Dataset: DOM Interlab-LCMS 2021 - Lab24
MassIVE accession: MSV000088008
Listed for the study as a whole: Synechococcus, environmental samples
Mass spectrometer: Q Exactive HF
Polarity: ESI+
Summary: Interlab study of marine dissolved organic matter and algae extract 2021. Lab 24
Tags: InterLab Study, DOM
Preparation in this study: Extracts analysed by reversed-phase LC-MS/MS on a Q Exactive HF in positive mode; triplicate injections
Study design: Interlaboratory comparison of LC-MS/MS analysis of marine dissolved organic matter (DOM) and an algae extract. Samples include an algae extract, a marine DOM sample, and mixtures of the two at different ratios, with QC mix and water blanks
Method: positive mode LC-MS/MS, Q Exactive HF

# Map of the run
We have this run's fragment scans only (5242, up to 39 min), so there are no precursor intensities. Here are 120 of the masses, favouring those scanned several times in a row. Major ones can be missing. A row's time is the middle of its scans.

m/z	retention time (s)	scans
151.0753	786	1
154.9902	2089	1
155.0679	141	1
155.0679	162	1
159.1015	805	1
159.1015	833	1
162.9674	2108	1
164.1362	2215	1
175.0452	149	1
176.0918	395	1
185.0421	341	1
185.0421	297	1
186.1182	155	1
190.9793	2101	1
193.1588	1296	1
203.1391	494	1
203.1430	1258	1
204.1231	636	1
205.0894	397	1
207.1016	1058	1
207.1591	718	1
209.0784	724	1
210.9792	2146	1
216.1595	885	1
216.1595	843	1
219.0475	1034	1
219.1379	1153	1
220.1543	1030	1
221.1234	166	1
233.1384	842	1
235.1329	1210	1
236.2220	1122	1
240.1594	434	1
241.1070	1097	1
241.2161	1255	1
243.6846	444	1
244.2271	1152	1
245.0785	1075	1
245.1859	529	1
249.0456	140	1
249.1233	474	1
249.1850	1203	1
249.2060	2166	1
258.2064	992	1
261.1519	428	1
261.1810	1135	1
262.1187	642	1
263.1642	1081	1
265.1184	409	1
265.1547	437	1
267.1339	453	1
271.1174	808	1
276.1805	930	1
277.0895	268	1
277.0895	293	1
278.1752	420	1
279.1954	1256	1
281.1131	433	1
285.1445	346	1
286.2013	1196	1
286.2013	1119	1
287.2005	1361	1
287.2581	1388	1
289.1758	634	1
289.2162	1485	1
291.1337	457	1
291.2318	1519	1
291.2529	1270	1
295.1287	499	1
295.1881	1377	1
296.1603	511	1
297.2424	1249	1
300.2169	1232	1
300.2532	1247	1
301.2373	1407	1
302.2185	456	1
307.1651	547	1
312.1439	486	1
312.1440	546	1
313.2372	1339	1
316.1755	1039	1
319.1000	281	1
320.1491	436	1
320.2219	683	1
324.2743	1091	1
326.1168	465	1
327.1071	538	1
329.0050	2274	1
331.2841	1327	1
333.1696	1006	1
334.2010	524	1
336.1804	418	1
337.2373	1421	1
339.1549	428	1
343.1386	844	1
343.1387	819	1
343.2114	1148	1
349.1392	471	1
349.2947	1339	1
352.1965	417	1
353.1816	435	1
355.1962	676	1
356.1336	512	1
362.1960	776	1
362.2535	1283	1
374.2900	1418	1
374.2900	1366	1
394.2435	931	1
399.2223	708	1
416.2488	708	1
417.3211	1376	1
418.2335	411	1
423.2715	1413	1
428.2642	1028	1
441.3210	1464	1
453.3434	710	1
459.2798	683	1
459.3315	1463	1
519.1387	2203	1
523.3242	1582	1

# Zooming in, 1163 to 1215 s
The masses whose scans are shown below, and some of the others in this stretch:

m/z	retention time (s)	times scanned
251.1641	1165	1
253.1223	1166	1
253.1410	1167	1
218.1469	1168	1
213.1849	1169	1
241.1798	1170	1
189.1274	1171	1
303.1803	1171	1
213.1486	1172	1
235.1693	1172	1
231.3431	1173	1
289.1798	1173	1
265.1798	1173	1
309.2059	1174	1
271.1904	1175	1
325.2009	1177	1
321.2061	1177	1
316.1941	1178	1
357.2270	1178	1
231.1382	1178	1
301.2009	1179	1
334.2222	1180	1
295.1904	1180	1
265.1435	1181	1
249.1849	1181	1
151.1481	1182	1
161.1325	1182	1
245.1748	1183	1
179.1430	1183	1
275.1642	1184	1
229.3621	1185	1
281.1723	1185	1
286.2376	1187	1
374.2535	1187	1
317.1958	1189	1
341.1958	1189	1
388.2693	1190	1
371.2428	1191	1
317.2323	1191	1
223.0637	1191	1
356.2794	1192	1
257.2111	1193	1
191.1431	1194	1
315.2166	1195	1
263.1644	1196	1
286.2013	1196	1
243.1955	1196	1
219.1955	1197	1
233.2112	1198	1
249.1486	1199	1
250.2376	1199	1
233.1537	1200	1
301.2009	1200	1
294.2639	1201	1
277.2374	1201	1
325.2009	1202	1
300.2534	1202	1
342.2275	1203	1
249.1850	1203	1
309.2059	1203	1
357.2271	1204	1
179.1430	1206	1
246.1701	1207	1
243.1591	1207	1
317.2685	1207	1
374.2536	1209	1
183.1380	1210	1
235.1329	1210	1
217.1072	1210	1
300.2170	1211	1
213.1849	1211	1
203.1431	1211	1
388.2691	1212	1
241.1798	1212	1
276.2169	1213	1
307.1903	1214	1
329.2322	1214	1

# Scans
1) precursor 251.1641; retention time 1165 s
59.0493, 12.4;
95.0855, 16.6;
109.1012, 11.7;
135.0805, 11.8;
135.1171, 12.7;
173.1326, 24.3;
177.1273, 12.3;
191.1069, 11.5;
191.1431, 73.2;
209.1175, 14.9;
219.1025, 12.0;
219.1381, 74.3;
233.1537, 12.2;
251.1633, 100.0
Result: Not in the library, but it fragments like Methyl jasmonate (CCC=CCC1C(=O)CCC1CC(=O)OC) offset by +26.0157 = +C2H2. 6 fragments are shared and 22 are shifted. Formula C15H22O3, [M+H]+. The scaffold is a hypothesis.
Peak formulas, by exact mass:
  95.0855 = C7H11+ (loss of C8H12O3)
  109.1012 = C8H13+ (loss of C7H10O3)
  135.0805 = C9H11O+ (loss of C6H12O2)
  135.1171 = C10H15+ (loss of C5H8O3)
  173.1326 = C13H17+ (loss of C2H6O3)
  177.1273 = C12H17O+ (loss of C3H6O2)
  191.1069 = C12H15O2+ (loss of C3H8O)
  191.1431 = C13H19O+ (loss of C2H4O2)
  219.1381 = C14H19O2+ (loss of CH4O)
  233.1537 = C15H21O2+ (loss of H2O)
  251.1633 = precursor

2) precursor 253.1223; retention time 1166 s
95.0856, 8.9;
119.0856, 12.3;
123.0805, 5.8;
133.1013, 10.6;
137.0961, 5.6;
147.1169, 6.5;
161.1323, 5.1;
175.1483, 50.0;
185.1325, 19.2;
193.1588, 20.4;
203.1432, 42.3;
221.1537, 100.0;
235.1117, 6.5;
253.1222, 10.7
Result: Likely formula C17H16O2 ([M+H]+, ion C17H17O2+). Much of the strong signal is not assigned to this ion.

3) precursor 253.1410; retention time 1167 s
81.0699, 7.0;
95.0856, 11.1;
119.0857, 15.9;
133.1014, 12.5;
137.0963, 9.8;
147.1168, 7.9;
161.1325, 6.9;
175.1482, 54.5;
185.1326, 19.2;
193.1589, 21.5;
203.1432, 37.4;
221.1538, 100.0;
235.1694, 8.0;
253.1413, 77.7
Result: Likely formula C12H22O4 ([M+Na]+, ion C12H22NaO4+). Much of the strong signal is not assigned to this ion.

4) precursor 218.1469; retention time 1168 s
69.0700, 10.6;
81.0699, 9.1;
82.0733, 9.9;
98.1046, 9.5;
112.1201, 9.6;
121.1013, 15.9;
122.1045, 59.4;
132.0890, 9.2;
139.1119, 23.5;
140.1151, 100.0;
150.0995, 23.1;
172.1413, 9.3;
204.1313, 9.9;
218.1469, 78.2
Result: The ion is C11H21O4+. The selected precursor is its M+1 isotope peak.

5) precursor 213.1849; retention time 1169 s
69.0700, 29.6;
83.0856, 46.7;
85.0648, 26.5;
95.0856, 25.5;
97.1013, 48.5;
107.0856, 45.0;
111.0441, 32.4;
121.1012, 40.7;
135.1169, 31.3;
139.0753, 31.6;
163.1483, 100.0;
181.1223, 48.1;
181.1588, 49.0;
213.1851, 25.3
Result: The ion is C13H25O2+. (p = 1.00).
Peak formulas, by exact mass:
  69.0700 = C5H9+ (loss of C8H16O2)
  83.0856 = C6H11+ (loss of C7H14O2)
  85.0648 = C5H9O+ (loss of C8H16O)
  95.0856 = C7H11+ (loss of C6H14O2)
  97.1013 = C7H13+ (loss of C6H12O2)
  107.0856 = C8H11+
  135.1169 = C10H15+
  163.1483 = C12H19+
  181.1588 = C12H21O+ (loss of CH4O)
  213.1851 = precursor
Structure candidates for C13H26O3 [M+H-H2O]+, most likely first:
  methyl 5-hydroxydodecanoate, CCCCCCCC(O)CCCC(=O)OC 7%
  methyl 10-hydroxydodecanoate, CCC(O)CCCCCCCCC(=O)OC 5%
  methyl 4-hydroxydodecanoate, CCCCCCCCC(O)CCC(=O)OC 3%
  not listed 85%

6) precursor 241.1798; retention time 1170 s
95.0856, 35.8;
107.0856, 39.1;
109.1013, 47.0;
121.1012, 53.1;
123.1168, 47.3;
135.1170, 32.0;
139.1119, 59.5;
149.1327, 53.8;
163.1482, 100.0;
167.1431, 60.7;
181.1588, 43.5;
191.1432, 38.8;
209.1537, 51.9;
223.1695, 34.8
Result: Likely formula C14H24O3 ([M+H]+, ion C14H25O3+). (p = 0.84).
Peak formulas, by exact mass:
  95.0856 = C7H11+ (loss of C7H14O3)
  107.0856 = C8H11+ (loss of C6H14O3)
  109.1013 = C8H13+ (loss of C6H12O3)
  121.1012 = C9H13+ (loss of C5H12O3)
  123.1168 = C9H15+ (loss of C5H10O3)
  135.1170 = C10H15+ (loss of C4H10O3)
  139.1119 = C9H15O+ (loss of C5H10O2)
  149.1327 = C11H17+ (loss of C3H8O3)
  163.1482 = C12H19+ (loss of C2H6O3)
  167.1431 = C11H19O+ (loss of C3H6O2)
  181.1588 = C12H21O+ (loss of C2H4O2)
  191.1432 = C13H19O+
  209.1537 = C13H21O2+ (loss of CH4O)
  223.1695 = C14H23O2+ (loss of H2O)

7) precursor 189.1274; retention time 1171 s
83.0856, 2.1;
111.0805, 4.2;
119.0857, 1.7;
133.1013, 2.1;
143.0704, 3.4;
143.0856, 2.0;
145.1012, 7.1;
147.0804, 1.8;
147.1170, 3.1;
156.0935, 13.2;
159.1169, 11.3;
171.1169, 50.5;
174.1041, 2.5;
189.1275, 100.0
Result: The ion is C13H17O+. (p = 1.00).
Peak formulas, by exact mass:
  83.0856 = C6H11+ (loss of C7H6O)
  111.0805 = C7H11O+ (loss of C6H6)
  133.1013 = C10H13+ (loss of C3H4O)
  143.0856 = C11H11+ (loss of C2H6O)
  145.1012 = C11H13+ (loss of C2H4O)
  147.1170 = C11H15+ (loss of C2H2O)
  156.0935 = C12H12+•
  159.1169 = C12H15+ (loss of CH2O)
  171.1169 = C13H15+ (loss of H2O)
  189.1275 = precursor

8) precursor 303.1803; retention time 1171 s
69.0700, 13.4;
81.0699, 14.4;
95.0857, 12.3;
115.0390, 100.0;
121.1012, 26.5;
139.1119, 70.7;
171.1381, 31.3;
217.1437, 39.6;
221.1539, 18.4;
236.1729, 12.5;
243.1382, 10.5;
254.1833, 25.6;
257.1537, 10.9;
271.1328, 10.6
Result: Likely formula C15H26O6 ([M+H]+, ion C15H27O6+). (p = 0.86).
Peak formulas, by exact mass:
  69.0700 = C5H9+
  81.0699 = C6H9+
  95.0857 = C7H11+
  115.0390 = C5H7O3+ (loss of C10H20O3)
  121.1012 = C9H13+ (loss of C6H14O6)
  139.1119 = C9H15O+ (loss of C6H12O5)
  171.1381 = C10H19O2+ (loss of C5H8O4)
  217.1437 = C11H21O4+ (loss of C4H6O2)
  221.1539 = C14H21O2+

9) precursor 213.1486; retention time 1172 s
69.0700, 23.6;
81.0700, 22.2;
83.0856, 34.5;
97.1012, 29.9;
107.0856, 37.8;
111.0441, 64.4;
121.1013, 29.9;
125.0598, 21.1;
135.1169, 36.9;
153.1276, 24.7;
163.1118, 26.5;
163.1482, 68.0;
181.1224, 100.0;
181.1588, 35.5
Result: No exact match. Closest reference: 5-Dodecanolide, CCCCCCCC1CCCC(=O)O1 ([M+H]+ 199.1693), shifted by +13.9793 (+O -H2). 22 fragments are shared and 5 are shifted. Formula C12H20O3, [M+H]+. The formula is firmer than the structure.
Peak formulas, by exact mass:
  69.0700 = C5H9+ (loss of C7H12O3)
  81.0700 = C6H9+ (loss of C6H12O3)
  83.0856 = C6H11+ (loss of C6H10O3)
  97.1012 = C7H13+ (loss of C5H8O3)
  107.0856 = C8H11+ (loss of C4H10O3)
  111.0441 = C6H7O2+ (loss of C6H14O)
  121.1013 = C9H13+ (loss of C3H8O3)
  125.0598 = C7H9O2+ (loss of C5H12O)
  135.1169 = C10H15+ (loss of C2H6O3)
  153.1276 = C10H17O+ (loss of C2H4O2)
  163.1118 = C11H15O+
  181.1224 = C11H17O2+ (loss of CH4O)

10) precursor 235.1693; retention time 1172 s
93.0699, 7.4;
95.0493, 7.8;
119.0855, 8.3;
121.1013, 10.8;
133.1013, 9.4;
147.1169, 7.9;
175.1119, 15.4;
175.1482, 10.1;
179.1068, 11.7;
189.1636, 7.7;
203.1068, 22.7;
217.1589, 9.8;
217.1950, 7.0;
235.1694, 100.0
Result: The ion is C15H23O2+. (p = 1.00).
Peak formulas, by exact mass:
  93.0699 = C7H9+ (loss of C8H14O2)
  95.0493 = C6H7O+ (loss of C9H16O)
  119.0855 = C9H11+ (loss of C6H12O2)
  121.1013 = C9H13+ (loss of C6H10O2)
  133.1013 = C10H13+ (loss of C5H10O2)
  147.1169 = C11H15+ (loss of C4H8O2)
  175.1119 = C12H15O+ (loss of C3H8O)
  175.1482 = C13H19+ (loss of C2H4O2)
  179.1068 = C11H15O2+ (loss of C4H8)
  189.1636 = C14H21+ (loss of CH2O2)
  217.1589 = C15H21O+ (loss of H2O)
  235.1694 = precursor

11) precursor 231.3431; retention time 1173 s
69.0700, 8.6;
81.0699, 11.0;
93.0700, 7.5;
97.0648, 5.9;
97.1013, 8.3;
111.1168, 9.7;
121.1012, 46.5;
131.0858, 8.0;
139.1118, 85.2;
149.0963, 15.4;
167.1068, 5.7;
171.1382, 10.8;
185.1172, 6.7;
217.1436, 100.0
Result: No confident formula. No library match.

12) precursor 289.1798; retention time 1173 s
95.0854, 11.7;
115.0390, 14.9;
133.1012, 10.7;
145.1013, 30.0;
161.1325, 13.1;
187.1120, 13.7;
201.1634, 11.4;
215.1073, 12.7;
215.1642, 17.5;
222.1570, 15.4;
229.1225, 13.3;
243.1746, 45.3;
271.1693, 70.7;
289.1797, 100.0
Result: The ion is C18H25O3+. (p = 0.98).
Peak formulas, by exact mass:
  95.0854 = C7H11+ (loss of C11H14O3)
  115.0390 = C5H7O3+ (loss of C13H18)
  133.1012 = C10H13+ (loss of C8H12O3)
  145.1013 = C11H13+ (loss of C7H12O3)
  161.1325 = C12H17+ (loss of C6H8O3)
  187.1120 = C13H15O+ (loss of C5H10O2)
  201.1634 = C15H21+ (loss of C3H4O3)
  215.1073 = C14H15O2+ (loss of C4H10O)
  229.1225 = C15H17O2+ (loss of C3H8O)
  243.1746 = C17H23O+ (loss of CH2O2)
  271.1693 = C18H23O2+ (loss of H2O)
  289.1797 = precursor

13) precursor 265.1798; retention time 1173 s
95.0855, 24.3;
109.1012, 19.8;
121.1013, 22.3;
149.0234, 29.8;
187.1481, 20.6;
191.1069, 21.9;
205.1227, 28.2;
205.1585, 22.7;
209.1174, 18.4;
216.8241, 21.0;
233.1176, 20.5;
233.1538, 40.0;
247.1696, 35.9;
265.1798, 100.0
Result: Likely formula C16H24O3 ([M+H]+, ion C16H25O3+). (p = 0.84).
Peak formulas, by exact mass:
  95.0855 = C7H11+ (loss of C9H14O3)
  109.1012 = C8H13+ (loss of C8H12O3)
  121.1013 = C9H13+ (loss of C7H12O3)
  187.1481 = C14H19+ (loss of C2H6O3)
  191.1069 = C12H15O2+ (loss of C4H10O)
  205.1227 = C13H17O2+ (loss of C3H8O)
  205.1585 = C14H21O+ (loss of C2H4O2)
  209.1174 = C12H17O3+ (loss of C4H8)
  233.1538 = C15H21O2+ (loss of CH4O)
  247.1696 = C16H23O2+ (loss of H2O)
  265.1798 = precursor

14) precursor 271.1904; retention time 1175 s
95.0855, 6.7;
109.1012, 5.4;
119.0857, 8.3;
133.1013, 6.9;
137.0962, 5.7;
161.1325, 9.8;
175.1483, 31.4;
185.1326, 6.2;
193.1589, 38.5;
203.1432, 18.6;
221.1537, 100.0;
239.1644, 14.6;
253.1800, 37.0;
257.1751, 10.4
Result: Tentatively the lipid FA 14:2;O2 methyl ester (C15H26O4, [M+H]+). (p = 0.53).
Peak formulas, by exact mass:
  95.0855 = C7H11+ (loss of C8H16O4)
  109.1012 = C8H13+ (loss of C7H14O4)
  119.0857 = C9H11+
  133.1013 = C10H13+
  137.0962 = C9H13O+ (loss of C6H14O3)
  161.1325 = C12H17+
  175.1483 = C13H19+
  185.1326 = C14H17+
  193.1589 = C13H21O+ (loss of C2H6O3)
  203.1432 = C14H19O+
  221.1537 = C14H21O2+
  239.1644 = C14H23O3+ (loss of CH4O)
  253.1800 = C15H25O3+ (loss of H2O)
  257.1751 = C14H25O4+ (loss of CH2)

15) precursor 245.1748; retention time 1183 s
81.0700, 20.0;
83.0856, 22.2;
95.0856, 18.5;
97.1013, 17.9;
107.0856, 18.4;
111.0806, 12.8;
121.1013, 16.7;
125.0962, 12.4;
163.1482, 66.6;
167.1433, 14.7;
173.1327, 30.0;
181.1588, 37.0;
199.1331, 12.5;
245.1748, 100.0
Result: Formula C13H24O4, ion [M+H]+. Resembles Brassylic acid (O=C(O)CCCCCCCCCCCC(=O)O) but not peak for peak; possibly an isomer. Shorthand FA 13:1;O2. Chain, branch and double-bond positions are not determined.
Peak formulas, by exact mass:
  81.0700 = C6H9+ (loss of C7H16O4)
  83.0856 = C6H11+ (loss of C7H14O4)
  95.0856 = C7H11+ (loss of C6H14O4)
  97.1013 = C7H13+ (loss of C6H12O4)
  107.0856 = C8H11+
  111.0806 = C7H11O+ (loss of C6H14O3)
  121.1013 = C9H13+
  125.0962 = C8H13O+ (loss of C5H12O3)
  163.1482 = C12H19+
  173.1327 = C13H17+
  181.1588 = C12H21O+ (loss of CH2O2 + H2O)
  245.1748 = precursor

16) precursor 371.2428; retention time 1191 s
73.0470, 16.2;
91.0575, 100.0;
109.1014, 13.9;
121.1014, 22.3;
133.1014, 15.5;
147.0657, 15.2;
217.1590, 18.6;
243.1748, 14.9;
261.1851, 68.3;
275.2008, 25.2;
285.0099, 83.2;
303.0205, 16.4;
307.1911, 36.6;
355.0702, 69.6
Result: Likely formula C20H34O6 ([M+H]+, ion C20H35O6+).

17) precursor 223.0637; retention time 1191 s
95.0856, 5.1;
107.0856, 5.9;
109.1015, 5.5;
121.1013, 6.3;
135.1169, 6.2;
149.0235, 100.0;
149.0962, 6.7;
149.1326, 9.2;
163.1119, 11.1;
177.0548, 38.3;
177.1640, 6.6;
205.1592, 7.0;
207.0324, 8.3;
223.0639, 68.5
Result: Low-mass fragments fit 107.0856 C8H11+, 95.0856 C7H11+. No confident formula. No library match.

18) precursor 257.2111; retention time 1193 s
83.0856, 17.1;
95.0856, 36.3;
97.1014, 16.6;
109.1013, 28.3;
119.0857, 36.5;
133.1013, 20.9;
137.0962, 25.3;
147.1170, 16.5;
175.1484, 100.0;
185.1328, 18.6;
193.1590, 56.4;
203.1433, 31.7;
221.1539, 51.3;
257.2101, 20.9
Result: Likely formula C15H28O3 ([M+H]+, ion C15H29O3+). (p = 0.72).
Peak formulas, by exact mass:
  83.0856 = C6H11+ (loss of C9H18O3)
  95.0856 = C7H11+ (loss of C8H18O3)
  97.1014 = C7H13+ (loss of C8H16O3)
  109.1013 = C8H13+ (loss of C7H16O3)
  119.0857 = C9H11+
  133.1013 = C10H13+
  137.0962 = C9H13O+
  175.1484 = C13H19+
  193.1590 = C13H21O+
  257.2101 = precursor

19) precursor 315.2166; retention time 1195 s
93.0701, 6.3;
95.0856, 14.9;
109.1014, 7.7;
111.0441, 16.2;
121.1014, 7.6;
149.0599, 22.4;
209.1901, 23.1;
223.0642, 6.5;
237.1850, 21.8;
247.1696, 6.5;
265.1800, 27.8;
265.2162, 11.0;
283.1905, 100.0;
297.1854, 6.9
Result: Likely formula C17H30O5 ([M+H]+, ion C17H31O5+). (p = 0.89).
Peak formulas, by exact mass:
  93.0701 = C7H9+
  95.0856 = C7H11+
  109.1014 = C8H13+
  111.0441 = C6H7O2+
  121.1014 = C9H13+ (loss of C8H18O5)
  149.0599 = C9H9O2+
  209.1901 = C14H25O+ (loss of C3H6O4)
  237.1850 = C15H25O2+ (loss of C2H6O3)
  247.1696 = C16H23O2+
  265.1800 = C16H25O3+
  283.1905 = C16H27O4+ (loss of CH4O)

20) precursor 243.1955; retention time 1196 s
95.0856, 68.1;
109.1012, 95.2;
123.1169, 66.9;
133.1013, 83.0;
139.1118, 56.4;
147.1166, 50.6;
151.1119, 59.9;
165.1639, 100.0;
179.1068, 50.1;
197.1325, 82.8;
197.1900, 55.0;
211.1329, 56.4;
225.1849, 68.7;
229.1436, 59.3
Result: Likely formula C14H26O3 ([M+H]+, ion C14H27O3+). (p = 0.80).
Peak formulas, by exact mass:
  95.0856 = C7H11+ (loss of C7H16O3)
  109.1012 = C8H13+ (loss of C6H14O3)
  123.1169 = C9H15+ (loss of C5H12O3)
  133.1013 = C10H13+
  139.1118 = C9H15O+ (loss of C5H12O2)
  147.1166 = C11H15+
  165.1639 = C12H21+ (loss of C2H6O3)
  197.1900 = C13H25O+ (loss of CH2O2)
  225.1849 = C14H25O2+ (loss of H2O)

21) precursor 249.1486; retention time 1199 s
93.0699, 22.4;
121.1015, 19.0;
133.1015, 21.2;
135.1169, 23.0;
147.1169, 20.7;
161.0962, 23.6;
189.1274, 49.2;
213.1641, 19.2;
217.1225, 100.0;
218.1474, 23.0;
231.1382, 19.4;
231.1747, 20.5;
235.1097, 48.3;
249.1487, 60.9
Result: Likely formula C15H20O3 ([M+H]+, ion C15H21O3+). (p = 0.84).
Peak formulas, by exact mass:
  93.0699 = C7H9+ (loss of C8H12O3)
  121.1015 = C9H13+ (loss of C6H8O3)
  133.1015 = C10H13+ (loss of C5H8O3)
  135.1169 = C10H15+ (loss of C5H6O3)
  147.1169 = C11H15+ (loss of C4H6O3)
  161.0962 = C11H13O+ (loss of C4H8O2)
  189.1274 = C13H17O+ (loss of C2H4O2)
  217.1225 = C14H17O2+ (loss of CH4O)
  231.1382 = C15H19O2+ (loss of H2O)
  249.1487 = precursor

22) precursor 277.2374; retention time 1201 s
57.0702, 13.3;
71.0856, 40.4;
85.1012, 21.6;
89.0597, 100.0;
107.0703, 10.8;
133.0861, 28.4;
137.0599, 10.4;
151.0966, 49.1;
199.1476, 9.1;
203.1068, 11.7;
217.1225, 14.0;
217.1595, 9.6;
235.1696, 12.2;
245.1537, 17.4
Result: Tentatively 2-[2-(2-nonoxyethoxy)ethoxy]ethanol, CCCCCCCCCOCCOCCOCCO or a related isomer (C15H32O4, [M+H]+). (p = 0.50).
Peak formulas, by exact mass:
  57.0702 = C4H9+
  71.0856 = C5H11+
  85.1012 = C6H13+ (loss of C9H20O4)
  107.0703 = C4H11O3+ (loss of C11H22O)
  151.0966 = C6H15O4+ (loss of C9H18)
Structure candidates for C15H32O4 [M+H]+, most likely first:
  2-[2-(2-nonoxyethoxy)ethoxy]ethanol, CCCCCCCCCOCCOCCOCCO 25%
  not listed 75%

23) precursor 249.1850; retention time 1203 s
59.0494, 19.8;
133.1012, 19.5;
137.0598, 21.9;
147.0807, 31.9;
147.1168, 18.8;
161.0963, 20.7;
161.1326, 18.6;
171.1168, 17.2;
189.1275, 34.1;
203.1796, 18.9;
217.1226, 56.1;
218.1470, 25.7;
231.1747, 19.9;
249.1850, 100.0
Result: The ion is C16H25O2+. (p = 1.00).
Peak formulas, by exact mass:
  59.0494 = C3H7O+ (loss of C13H18O)
  133.1012 = C10H13+ (loss of C6H12O2)
  137.0598 = C8H9O2+ (loss of C8H16)
  147.0807 = C10H11O+ (loss of C6H14O)
  147.1168 = C11H15+ (loss of C5H10O2)
  161.0963 = C11H13O+ (loss of C5H12O)
  161.1326 = C12H17+ (loss of C4H8O2)
  171.1168 = C13H15+
  189.1275 = C13H17O+ (loss of C3H8O)
  203.1796 = C15H23+ (loss of CH2O2)
  231.1747 = C16H23O+ (loss of H2O)
  249.1850 = precursor

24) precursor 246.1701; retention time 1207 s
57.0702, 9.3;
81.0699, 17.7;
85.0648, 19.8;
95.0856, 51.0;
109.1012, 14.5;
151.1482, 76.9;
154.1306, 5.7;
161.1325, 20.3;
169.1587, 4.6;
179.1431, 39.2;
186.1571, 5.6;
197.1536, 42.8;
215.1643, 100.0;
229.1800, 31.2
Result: Tentative composition C12H24NO4+.

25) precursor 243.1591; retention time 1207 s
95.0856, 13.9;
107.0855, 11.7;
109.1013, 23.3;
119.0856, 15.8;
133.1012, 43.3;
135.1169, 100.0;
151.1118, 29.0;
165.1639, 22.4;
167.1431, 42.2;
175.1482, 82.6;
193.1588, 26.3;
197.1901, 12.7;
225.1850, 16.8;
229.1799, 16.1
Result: Likely formula C13H22O4 ([M+H]+, ion C13H23O4+). (p = 0.85).
Peak formulas, by exact mass:
  95.0856 = C7H11+ (loss of C6H12O4)
  107.0855 = C8H11+ (loss of C5H12O4)
  109.1013 = C8H13+ (loss of C5H10O4)
  119.0856 = C9H11+
  133.1012 = C10H13+
  135.1169 = C10H15+ (loss of C3H8O4)
  151.1118 = C10H15O+ (loss of C3H8O3)
  165.1639 = C12H21+ (loss of CH2O4)
  167.1431 = C11H19O+ (loss of C2H4O3)

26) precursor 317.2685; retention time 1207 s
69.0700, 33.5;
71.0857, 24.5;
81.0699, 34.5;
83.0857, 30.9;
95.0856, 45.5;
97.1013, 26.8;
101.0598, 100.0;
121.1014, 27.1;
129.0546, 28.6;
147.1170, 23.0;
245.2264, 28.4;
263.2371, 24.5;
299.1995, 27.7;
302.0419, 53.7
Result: Tentatively 9,10-Dihydroxystearic acid, CCCCCCCCC(O)C(O)CCCCCCCC(=O)O or a related isomer (C18H36O4, [M+H]+). (p = 0.65).
Peak formulas, by exact mass:
  69.0700 = C5H9+
  71.0857 = C5H11+
  81.0699 = C6H9+
  83.0857 = C6H11+
  95.0856 = C7H11+
  97.1013 = C7H13+
  101.0598 = C5H9O2+
  121.1014 = C9H13+
  129.0546 = C6H9O3+
  147.1170 = C11H15+
  245.2264 = C18H29+
  263.2371 = C18H31O+ (loss of 3 H2O)

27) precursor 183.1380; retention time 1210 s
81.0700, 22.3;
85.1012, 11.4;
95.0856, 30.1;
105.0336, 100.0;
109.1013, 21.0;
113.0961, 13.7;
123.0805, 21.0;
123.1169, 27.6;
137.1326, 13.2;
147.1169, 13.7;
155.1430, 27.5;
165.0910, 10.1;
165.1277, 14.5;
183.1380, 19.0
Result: Likely formula C11H18O2 ([M+H]+, ion C11H19O2+). (p = 0.80).
Peak formulas, by exact mass:
  81.0700 = C6H9+ (loss of C5H10O2)
  85.1012 = C6H13+ (loss of C5H6O2)
  95.0856 = C7H11+ (loss of C4H8O2)
  109.1013 = C8H13+ (loss of C3H6O2)
  113.0961 = C7H13O+ (loss of C4H6O)
  123.0805 = C8H11O+ (loss of C3H8O)
  123.1169 = C9H15+ (loss of C2H4O2)
  137.1326 = C10H17+ (loss of CH2O2)
  147.1169 = C11H15+ (loss of 2 H2O)
  155.1430 = C10H19O+ (loss of CO)
  165.1277 = C11H17O+ (loss of H2O)
  183.1380 = precursor

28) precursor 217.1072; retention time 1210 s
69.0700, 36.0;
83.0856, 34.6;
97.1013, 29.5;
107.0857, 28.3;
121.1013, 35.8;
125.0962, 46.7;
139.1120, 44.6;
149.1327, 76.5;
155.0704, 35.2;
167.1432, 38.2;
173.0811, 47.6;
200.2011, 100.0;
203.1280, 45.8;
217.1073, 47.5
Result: The ion is C10H17O5+. A better scan would help confirm this. (p = 0.95).
Peak formulas, by exact mass:
  69.0700 = C5H9+ (loss of C5H8O5)
  83.0856 = C6H11+ (loss of C4H6O5)
  97.1013 = C7H13+ (loss of C3H4O5)
  107.0857 = C8H11+ (loss of C2H6O5)
  121.1013 = C9H13+ (loss of CH4O5)
  125.0962 = C8H13O+ (loss of C2H4O4)
  139.1120 = C9H15O+ (loss of CH2O4)
  155.0704 = C8H11O3+ (loss of C2H6O2)
  173.0811 = C8H13O4+ (loss of C2H4O)
  217.1073 = precursor

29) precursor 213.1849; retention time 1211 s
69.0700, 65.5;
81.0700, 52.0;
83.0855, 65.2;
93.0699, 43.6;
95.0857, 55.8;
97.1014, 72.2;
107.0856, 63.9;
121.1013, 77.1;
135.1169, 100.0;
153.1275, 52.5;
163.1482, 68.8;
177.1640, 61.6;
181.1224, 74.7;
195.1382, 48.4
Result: Likely formula C13H24O2 ([M+H]+, ion C13H25O2+). (p = 0.85).
Peak formulas, by exact mass:
  69.0700 = C5H9+ (loss of C8H16O2)
  81.0700 = C6H9+ (loss of C7H16O2)
  83.0855 = C6H11+ (loss of C7H14O2)
  93.0699 = C7H9+
  95.0857 = C7H11+ (loss of C6H14O2)
  97.1014 = C7H13+ (loss of C6H12O2)
  107.0856 = C8H11+
  135.1169 = C10H15+
  153.1275 = C10H17O+ (loss of C3H8O)
  163.1482 = C12H19+
  177.1640 = C13H21+ (loss of 2 H2O)

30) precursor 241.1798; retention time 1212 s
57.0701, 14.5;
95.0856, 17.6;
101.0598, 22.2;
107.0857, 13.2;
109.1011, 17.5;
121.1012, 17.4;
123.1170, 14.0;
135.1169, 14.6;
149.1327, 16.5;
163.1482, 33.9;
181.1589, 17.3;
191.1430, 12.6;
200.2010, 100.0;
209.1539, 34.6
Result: The ion is C14H25O3+. (p = 0.99).
Peak formulas, by exact mass:
  57.0701 = C4H9+ (loss of C10H16O3)
  95.0856 = C7H11+ (loss of C7H14O3)
  101.0598 = C5H9O2+ (loss of C9H16O)
  107.0857 = C8H11+ (loss of C6H14O3)
  109.1011 = C8H13+ (loss of C6H12O3)
  121.1012 = C9H13+ (loss of C5H12O3)
  123.1170 = C9H15+ (loss of C5H10O3)
  135.1169 = C10H15+ (loss of C4H10O3)
  149.1327 = C11H17+ (loss of C3H8O3)
  163.1482 = C12H19+ (loss of C2H6O3)
  181.1589 = C12H21O+ (loss of C2H4O2)
  191.1430 = C13H19O+
  209.1539 = C13H21O2+ (loss of CH4O)

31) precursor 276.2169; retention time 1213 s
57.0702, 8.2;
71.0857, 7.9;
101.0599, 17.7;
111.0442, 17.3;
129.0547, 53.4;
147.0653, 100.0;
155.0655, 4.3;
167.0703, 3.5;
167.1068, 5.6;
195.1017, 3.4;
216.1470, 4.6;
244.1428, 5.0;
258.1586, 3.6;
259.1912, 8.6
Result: Tentatively Mono(2-ethylhexyl) adipate, CCCCC(CC)COC(=O)CCCCC(=O)O or a related isomer (C14H26O4, [M+NH4]+). (p = 0.64).
Peak formulas, by exact mass:
  57.0702 = C4H9+
  71.0857 = C5H11+
  101.0599 = C5H9O2+ (loss of C9H21NO2)
  111.0442 = C6H7O2+
  129.0547 = C6H9O3+
  147.0653 = C6H11O4+ (loss of C8H19N)
  259.1912 = C14H27O4+ (loss of NH3)
Structure candidates for C14H26O4 [M+NH4]+, most likely first:
  Mono(2-ethylhexyl) adipate, CCCCC(CC)COC(=O)CCCCC(=O)O 26%
  not listed 74%

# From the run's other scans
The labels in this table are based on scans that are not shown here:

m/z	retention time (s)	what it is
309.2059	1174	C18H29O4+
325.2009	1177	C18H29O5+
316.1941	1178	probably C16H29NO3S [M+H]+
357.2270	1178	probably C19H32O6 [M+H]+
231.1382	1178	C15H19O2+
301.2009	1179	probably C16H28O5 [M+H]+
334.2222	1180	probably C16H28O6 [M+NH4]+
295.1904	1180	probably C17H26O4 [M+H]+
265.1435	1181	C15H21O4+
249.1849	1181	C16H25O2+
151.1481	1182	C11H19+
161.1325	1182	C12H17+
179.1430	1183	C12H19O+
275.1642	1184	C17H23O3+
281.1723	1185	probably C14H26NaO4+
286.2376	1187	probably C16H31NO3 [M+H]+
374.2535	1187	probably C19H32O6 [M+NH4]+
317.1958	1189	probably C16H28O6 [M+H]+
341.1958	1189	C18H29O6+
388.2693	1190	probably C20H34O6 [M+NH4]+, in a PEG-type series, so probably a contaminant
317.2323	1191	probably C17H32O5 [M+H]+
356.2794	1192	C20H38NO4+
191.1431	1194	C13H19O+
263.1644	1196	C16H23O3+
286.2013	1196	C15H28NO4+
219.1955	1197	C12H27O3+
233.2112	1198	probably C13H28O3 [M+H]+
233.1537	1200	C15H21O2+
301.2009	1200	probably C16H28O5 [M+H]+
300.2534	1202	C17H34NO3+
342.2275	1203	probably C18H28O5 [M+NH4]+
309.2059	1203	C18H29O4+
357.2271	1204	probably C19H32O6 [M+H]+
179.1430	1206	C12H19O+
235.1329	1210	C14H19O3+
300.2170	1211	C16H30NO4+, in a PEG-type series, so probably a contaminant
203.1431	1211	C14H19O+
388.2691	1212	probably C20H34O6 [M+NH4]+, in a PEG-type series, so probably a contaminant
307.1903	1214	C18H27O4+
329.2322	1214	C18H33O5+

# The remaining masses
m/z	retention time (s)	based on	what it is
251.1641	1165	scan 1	probably C15H22O3 [M+H]+
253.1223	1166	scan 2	probably C17H16O2 [M+H]+ (the spectrum may be mixed)
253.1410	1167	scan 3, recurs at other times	probably C12H22O4 [M+Na]+ (the spectrum may be mixed) (perhaps background, or a peak's tail)
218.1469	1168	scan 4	perhaps an isotope peak of C11H21O4+
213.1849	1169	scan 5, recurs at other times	C13H25O2+ (perhaps background, or a peak's tail)
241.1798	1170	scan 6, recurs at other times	probably C14H24O3 [M+H]+ (perhaps background, or a peak's tail)
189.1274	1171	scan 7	C13H17O+
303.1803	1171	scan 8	probably C15H26O6 [M+H]+
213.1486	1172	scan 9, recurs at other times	probably C12H20O3 [M+H]+ (perhaps background, or a peak's tail)
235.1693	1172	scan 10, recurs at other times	C15H23O2+ (perhaps background, or a peak's tail)
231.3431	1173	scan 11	unlabelled
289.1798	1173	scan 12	C18H25O3+
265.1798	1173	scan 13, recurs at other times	probably C16H24O3 [M+H]+ (perhaps background, or a peak's tail)
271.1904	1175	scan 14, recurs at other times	tentatively FA 14:2;O2 methyl ester, C15H26O4 [M+H]+ (perhaps background, or a peak's tail)
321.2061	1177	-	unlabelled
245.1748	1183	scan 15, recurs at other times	tentatively Brassylic acid or an isomer, C13H24O4 [M+H]+, usually a lab contaminant (perhaps background, or a peak's tail)
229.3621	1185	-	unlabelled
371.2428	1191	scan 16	probably C20H34O6 [M+H]+
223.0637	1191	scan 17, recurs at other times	unlabelled (perhaps background, or a peak's tail)
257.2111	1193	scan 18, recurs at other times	probably C15H28O3 [M+H]+ (perhaps background, or a peak's tail)
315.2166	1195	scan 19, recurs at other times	probably C17H30O5 [M+H]+ (perhaps background, or a peak's tail)
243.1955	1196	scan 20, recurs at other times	probably C14H26O3 [M+H]+ (perhaps background, or a peak's tail)
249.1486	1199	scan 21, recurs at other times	probably C15H20O3 [M+H]+ (perhaps background, or a peak's tail)
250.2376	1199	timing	probably [M+NH4]+ of the molecule that gives 233.2112 (C13H28O3)
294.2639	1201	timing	probably [M+NH4]+ of the molecule that gives 277.2374 (tentatively 2-[2-(2-nonoxyethoxy)ethoxy]ethanol or an isomer), usually a lab contaminant
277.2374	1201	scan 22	tentatively 2-[2-(2-nonoxyethoxy)ethoxy]ethanol or an isomer, C15H32O4 [M+H]+, usually a lab contaminant
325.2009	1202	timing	probably [M+H]+ of the molecule that gives 342.2275 (C18H28O5)
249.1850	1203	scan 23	C16H25O2+
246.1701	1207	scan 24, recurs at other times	tentatively C12H24NO4+ (perhaps background, or a peak's tail)
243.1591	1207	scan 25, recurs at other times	probably C13H22O4 [M+H]+ (perhaps background, or a peak's tail)
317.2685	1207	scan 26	tentatively 9,10-Dihydroxystearic acid or an isomer, C18H36O4 [M+H]+
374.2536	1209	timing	probably [M+NH4]+ of the molecule that gives 357.2271 (C19H32O6)
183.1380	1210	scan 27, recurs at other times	probably C11H18O2 [M+H]+ (perhaps background, or a peak's tail)
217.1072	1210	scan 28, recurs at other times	probably C10H17O5+ (perhaps background, or a peak's tail)
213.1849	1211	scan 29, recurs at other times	probably C13H24O2 [M+H]+ (perhaps background, or a peak's tail)
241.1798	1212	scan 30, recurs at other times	C14H25O3+ (perhaps background, or a peak's tail)
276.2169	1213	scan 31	tentatively Mono(2-ethylhexyl) adipate or an isomer, C14H26O4 [M+NH4]+, usually a lab contaminant

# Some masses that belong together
- At 1198 s, 2 masses probably come from one molecule, C13H28O3: 233.2112 [M+H]+ and 250.2376 [M+NH4]+.
- At 1201 s, 2 masses probably come from one molecule, tentatively 2-[2-(2-nonoxyethoxy)ethoxy]ethanol or an isomer (C15H32O4), usually a lab contaminant: 277.2374 [M+H]+ and 294.2639 [M+NH4]+.
- At 1203 s, 2 masses probably come from one molecule, C18H28O5: 342.2275 [M+NH4]+ and 325.2009 [M+H]+.
- At 1204 s, 2 masses probably come from one molecule, C19H32O6: 357.2271 [M+H]+ and 374.2536 [M+NH4]+.